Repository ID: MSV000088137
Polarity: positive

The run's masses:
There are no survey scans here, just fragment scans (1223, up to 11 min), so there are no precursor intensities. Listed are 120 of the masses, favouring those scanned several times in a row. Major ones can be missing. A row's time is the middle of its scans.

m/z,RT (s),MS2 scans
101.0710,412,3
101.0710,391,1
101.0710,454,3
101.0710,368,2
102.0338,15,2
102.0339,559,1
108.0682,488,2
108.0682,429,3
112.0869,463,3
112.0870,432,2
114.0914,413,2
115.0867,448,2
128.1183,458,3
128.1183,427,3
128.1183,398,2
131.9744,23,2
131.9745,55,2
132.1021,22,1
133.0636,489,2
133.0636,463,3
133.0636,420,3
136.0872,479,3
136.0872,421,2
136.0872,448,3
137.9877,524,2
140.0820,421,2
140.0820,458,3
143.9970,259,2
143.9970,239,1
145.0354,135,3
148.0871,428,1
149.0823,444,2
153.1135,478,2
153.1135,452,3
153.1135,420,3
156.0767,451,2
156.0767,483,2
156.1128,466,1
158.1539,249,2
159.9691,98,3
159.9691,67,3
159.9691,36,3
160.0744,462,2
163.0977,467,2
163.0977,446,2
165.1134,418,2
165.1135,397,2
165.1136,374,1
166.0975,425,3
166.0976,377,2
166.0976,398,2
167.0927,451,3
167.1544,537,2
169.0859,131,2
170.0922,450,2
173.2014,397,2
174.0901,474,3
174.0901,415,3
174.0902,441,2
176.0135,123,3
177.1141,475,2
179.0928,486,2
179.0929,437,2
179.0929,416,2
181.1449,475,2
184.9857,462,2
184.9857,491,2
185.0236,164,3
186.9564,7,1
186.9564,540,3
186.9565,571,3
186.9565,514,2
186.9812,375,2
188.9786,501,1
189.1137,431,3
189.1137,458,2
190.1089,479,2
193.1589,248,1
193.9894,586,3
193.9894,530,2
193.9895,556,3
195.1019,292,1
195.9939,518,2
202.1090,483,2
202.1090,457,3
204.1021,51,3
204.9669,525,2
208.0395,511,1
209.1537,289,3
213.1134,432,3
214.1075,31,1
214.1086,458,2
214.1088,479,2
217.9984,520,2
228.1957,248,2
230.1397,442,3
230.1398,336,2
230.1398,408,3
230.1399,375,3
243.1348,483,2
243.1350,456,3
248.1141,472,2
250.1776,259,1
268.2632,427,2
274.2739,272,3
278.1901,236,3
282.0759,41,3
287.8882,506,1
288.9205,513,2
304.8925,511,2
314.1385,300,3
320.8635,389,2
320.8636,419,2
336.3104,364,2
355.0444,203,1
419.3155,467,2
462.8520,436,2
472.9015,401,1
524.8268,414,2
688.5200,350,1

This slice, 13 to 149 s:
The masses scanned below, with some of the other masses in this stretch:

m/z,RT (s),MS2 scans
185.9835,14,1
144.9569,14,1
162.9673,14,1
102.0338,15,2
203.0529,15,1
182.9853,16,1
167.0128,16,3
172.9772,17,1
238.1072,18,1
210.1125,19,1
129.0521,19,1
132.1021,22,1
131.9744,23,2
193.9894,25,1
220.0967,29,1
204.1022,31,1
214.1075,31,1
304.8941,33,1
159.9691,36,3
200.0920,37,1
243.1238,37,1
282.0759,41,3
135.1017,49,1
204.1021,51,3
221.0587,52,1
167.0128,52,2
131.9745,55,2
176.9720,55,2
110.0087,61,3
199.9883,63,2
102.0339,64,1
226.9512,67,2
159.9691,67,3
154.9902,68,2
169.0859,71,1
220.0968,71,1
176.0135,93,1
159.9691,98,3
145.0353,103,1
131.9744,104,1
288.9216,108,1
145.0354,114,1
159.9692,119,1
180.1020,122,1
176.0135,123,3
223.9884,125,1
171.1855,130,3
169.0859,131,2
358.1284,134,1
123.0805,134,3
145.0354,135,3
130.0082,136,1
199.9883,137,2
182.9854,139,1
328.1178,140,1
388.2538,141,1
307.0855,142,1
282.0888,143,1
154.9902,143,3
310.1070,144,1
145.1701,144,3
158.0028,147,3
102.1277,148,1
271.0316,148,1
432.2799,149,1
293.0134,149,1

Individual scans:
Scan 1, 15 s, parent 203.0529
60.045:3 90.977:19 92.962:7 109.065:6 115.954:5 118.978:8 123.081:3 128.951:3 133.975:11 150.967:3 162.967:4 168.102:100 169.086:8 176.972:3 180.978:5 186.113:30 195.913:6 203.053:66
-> Ion formula probably C6H12NaO6+. A better scan would help confirm this. Some main peaks are unassigned, so the spectrum may be mixed.

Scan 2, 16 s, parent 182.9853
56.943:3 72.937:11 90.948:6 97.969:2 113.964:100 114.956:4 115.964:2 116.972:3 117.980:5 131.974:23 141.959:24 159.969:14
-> Reads as inorganic or metal-containing ion.

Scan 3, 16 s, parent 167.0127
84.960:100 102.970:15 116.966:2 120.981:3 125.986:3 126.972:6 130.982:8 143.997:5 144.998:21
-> Reads as inorganic or metal-containing ion.

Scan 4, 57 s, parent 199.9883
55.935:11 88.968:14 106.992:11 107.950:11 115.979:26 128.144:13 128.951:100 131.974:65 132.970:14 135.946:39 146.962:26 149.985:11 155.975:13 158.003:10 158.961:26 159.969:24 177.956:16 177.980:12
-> Reads as inorganic or metal-containing ion.

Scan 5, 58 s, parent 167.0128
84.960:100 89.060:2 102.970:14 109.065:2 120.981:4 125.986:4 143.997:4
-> Reads as inorganic or metal-containing ion.

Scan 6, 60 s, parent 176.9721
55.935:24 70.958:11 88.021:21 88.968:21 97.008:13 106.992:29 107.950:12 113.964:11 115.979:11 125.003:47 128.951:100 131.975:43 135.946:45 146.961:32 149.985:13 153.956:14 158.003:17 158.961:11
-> Reads as inorganic or metal-containing ion.

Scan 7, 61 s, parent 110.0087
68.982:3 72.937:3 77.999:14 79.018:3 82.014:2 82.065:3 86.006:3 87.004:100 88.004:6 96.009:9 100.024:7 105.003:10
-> Reads as magnesium adduct ion (MgC3H4NO2+).

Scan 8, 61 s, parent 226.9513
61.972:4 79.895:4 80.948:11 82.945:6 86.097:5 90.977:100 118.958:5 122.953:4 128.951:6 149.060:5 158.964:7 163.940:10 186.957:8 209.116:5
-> Reads as salt cluster ion.

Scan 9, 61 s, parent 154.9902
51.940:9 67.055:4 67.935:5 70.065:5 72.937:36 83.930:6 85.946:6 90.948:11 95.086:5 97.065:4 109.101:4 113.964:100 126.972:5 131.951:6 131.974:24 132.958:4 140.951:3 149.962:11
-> Reads as inorganic or metal-containing ion.

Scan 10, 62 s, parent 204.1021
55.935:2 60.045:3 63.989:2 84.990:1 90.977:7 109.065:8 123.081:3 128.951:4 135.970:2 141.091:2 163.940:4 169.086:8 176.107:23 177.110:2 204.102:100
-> Precursor loses CO to 176.107. Fragment formulas: 176.107 C11H14NO+, 109.065 C7H9O+. Ion formula probably C12H14NO2+.

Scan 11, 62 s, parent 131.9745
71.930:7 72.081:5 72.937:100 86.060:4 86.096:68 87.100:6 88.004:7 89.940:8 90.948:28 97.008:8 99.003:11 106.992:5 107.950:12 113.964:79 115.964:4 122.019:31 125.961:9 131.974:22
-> Reads as iron adduct ion (FeC2H6NO2+).

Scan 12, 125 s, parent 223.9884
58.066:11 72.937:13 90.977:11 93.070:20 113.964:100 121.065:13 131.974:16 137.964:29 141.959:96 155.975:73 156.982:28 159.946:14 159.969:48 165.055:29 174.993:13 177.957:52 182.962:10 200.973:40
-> Reads as inorganic or metal-containing ion.

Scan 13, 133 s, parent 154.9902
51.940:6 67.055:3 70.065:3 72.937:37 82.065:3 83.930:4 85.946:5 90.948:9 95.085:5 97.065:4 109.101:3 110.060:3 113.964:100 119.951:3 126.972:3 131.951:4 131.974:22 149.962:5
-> Reads as inorganic or metal-containing ion.

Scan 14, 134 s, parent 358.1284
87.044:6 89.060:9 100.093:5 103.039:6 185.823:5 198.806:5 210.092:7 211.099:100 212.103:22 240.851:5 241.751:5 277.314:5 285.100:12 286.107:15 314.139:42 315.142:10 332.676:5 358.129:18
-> Precursor loses CO2 to 314.139. Tentative formulas, best first: C19H20NO6+, score 0.86. Top candidate: [M+H]+ of C19H19NO6. Assuming C19H20NO6+: assigned product ions: 314.139 C18H20NO4+, 286.107 C16H16NO4+, 210.092 C14H12NO+, 103.039 C4H7O3+, 89.060 C4H9O2+, 87.044 C4H7O2+. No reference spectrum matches.

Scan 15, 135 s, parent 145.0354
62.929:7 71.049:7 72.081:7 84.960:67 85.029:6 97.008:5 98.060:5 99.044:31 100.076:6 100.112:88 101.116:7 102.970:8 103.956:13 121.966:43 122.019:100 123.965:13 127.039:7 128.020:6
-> Small ions: 99.044 C5H7O2+, 85.029 C4H5O2+, 71.049 C4H7O+. No formula scored well. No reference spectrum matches.

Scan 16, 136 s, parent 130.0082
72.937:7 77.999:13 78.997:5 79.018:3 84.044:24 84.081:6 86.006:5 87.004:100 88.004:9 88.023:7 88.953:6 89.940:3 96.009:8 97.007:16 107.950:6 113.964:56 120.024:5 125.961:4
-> No formula scored well. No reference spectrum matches.

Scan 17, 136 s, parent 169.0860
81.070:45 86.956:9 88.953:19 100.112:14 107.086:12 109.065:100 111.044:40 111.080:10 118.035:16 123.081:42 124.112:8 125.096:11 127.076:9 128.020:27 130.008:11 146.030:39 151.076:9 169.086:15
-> Precursor loses CO2 to 125.096, CH2O2 to 123.081, C2H4O2 to 109.065. C9H13O3+; most likely C9H12O3 as [M+H]+. No structure assigned.
Ranked candidates for C9H12O3 [M+H]+: 3-methyl-2-(3-oxobutyl)-2H-furan-5-one, CC(=O)CCC1OC(=O)C=C1C: 13%; 3,5-dimethyl-5-(2-oxopropyl)furan-2-one, CC(=O)CC1(C)C=C(C)C(=O)O1: 5%; CC(=O)CCC1=C(C)COC1=O (in silico): 4%; not listed: 78%

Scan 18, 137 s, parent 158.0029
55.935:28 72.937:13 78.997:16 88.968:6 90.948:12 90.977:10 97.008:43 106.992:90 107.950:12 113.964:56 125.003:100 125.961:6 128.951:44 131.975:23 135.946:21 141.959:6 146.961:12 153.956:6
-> Reads as iron adduct ion (FeC5H10O2+). A better scan would help confirm this.

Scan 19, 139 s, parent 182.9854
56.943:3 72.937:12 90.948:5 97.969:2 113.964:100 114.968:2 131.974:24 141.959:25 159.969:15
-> Reads as inorganic or metal-containing ion.

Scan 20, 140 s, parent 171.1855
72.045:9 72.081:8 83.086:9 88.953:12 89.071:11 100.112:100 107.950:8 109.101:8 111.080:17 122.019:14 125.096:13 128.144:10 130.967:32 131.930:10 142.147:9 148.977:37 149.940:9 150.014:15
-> C10H23N2+; most likely C10H22N2 as [M+H]+. No structure assigned. Some main peaks are unassigned, so the spectrum may be mixed.

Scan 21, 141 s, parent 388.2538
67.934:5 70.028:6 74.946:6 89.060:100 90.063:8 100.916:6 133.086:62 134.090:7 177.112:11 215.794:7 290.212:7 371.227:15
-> Precursor loses NH3 to 371.227. Fragments: 133.086 C6H13O3+, 89.060 C4H9O2+. Likely Octaethylene glycol, OCCOCCOCCOCCOCCOCCOCCOCCO (C16H34O9, [M+NH4]+). Likely class: Organooxygen compounds.
Ranked candidates for C16H34O9 [M+NH4]+: Octaethylene glycol, OCCOCCOCCOCCOCCOCCOCCOCCO: 88%; not listed: 12%

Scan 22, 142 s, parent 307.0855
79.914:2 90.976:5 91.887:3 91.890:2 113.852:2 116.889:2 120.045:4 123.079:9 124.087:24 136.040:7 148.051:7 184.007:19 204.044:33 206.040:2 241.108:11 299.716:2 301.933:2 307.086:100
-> Likely Cc1cc(C)nc(NS(=O)(=O)c2ccc(NC=O)cc2)n1 (C13H14N4O3S, [M+H]+). Likely class: Benzene and substituted derivatives.
Ranked candidates for C13H14N4O3S [M+H]+: Cc1cc(C)nc(NS(=O)(=O)c2ccc(NC=O)cc2)n1: 71%; not listed: 29%

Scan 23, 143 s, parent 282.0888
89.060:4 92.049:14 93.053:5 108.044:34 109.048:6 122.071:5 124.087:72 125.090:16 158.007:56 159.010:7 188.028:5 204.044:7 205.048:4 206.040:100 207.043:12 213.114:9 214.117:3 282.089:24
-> Small ions: 124.087 C6H10N3+, 108.044 C6H6NO+, 92.049 C6H6N+. No formula scored well. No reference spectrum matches.

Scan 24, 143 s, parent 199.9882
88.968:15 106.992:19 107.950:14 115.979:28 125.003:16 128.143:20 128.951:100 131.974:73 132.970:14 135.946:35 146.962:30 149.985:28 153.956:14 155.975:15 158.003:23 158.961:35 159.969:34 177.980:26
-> Reads as inorganic or metal-containing ion.

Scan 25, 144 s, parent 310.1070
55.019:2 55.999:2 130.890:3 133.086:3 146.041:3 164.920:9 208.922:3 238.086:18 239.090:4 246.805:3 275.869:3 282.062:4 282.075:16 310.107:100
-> Precursor loses C2H4 to 282.075. Ion formula probably C18H16NO4+. A better scan would help confirm this.

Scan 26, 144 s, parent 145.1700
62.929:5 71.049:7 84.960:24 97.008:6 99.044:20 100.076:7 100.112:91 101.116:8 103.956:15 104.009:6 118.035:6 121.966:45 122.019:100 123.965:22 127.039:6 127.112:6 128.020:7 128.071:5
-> Precursor loses C2H7N to 100.112. C8H21N2+; most likely C8H20N2 as [M+H]+. No structure assigned. Some main peaks are unassigned, so the spectrum may be mixed.

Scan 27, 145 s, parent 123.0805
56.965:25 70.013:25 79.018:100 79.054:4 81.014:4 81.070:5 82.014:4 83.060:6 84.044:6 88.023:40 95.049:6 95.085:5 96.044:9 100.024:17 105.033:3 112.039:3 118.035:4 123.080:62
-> C8H11O+; most likely C8H10O as [M+H]+. No structure assigned.

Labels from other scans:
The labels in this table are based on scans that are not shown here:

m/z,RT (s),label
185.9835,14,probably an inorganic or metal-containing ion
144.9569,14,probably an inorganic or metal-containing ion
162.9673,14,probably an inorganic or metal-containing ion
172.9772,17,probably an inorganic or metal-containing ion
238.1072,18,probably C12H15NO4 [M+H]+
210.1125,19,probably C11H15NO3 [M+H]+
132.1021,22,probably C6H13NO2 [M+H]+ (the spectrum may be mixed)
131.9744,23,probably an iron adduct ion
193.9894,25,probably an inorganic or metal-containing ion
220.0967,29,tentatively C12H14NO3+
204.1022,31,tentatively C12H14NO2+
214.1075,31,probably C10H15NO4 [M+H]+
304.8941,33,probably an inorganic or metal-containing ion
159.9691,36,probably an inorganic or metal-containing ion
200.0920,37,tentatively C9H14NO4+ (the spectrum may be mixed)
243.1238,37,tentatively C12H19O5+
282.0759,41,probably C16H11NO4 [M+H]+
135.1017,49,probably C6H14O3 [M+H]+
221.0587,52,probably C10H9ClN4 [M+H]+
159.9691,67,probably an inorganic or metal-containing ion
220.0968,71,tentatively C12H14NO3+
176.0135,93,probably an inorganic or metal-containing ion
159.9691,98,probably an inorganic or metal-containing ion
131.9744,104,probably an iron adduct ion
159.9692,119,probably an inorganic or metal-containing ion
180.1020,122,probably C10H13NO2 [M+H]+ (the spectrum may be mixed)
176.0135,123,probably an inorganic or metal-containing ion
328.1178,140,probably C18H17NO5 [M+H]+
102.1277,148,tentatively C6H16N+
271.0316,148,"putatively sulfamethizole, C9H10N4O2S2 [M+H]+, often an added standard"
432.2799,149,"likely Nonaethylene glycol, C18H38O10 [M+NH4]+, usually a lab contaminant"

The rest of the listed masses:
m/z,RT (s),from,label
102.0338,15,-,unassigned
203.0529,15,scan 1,tentatively C6H12NaO6+ (the spectrum may be mixed)
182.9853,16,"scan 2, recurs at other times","probably an inorganic or metal-containing ion (perhaps background, or a peak's tail)"
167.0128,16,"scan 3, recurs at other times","probably an inorganic or metal-containing ion (perhaps background, or a peak's tail)"
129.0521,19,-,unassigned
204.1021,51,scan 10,tentatively C12H14NO2+
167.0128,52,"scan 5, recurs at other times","probably an inorganic or metal-containing ion (perhaps background, or a peak's tail)"
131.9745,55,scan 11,probably an iron adduct ion
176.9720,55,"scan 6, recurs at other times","probably an inorganic or metal-containing ion (perhaps background, or a peak's tail)"
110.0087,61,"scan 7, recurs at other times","probably a magnesium adduct ion (perhaps background, or a peak's tail)"
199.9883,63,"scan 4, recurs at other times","probably an inorganic or metal-containing ion (perhaps background, or a peak's tail)"
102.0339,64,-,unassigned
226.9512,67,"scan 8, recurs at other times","probably a salt cluster ion (perhaps background, or a peak's tail)"
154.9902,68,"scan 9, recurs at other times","probably an inorganic or metal-containing ion (perhaps background, or a peak's tail)"
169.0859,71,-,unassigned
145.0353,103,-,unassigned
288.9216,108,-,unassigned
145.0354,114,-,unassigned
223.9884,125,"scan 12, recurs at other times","probably an inorganic or metal-containing ion (perhaps background, or a peak's tail)"
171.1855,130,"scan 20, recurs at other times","probably C10H22N2 [M+H]+ (the spectrum may be mixed) (perhaps background, or a peak's tail)"
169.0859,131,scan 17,probably C9H12O3 [M+H]+
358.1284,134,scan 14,unassigned
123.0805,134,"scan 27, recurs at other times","probably C8H10O [M+H]+ (perhaps background, or a peak's tail)"
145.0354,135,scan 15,unassigned
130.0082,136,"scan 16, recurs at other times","unassigned (perhaps background, or a peak's tail)"
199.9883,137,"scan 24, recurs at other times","probably an inorganic or metal-containing ion (perhaps background, or a peak's tail)"
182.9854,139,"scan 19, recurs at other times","probably an inorganic or metal-containing ion (perhaps background, or a peak's tail)"
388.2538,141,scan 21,"likely Octaethylene glycol, C16H34O9 [M+NH4]+, usually a lab contaminant"
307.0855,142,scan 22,"likely Cc1cc(C)nc(NS(=O)(=O)c2ccc(NC=O)cc2)n1, C13H14N4O3S [M+H]+"
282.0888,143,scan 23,unassigned
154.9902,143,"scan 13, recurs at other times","probably an inorganic or metal-containing ion (perhaps background, or a peak's tail)"
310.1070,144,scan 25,tentatively C18H16NO4+
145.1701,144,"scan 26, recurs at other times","probably C8H20N2 [M+H]+ (the spectrum may be mixed) (perhaps background, or a peak's tail)"
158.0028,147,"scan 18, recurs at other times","probably an iron adduct ion (perhaps background, or a peak's tail)"
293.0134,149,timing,"probably [M+Na]+ of the molecule that gives 271.0316 (putatively sulfamethizole), often an added standard"

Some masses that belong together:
- At 148 s, 2 masses probably come from one molecule, putatively sulfamethizole (C9H10N4O2S2), often an added standard: 271.0316 [M+H]+ and 293.0134 [M+Na]+.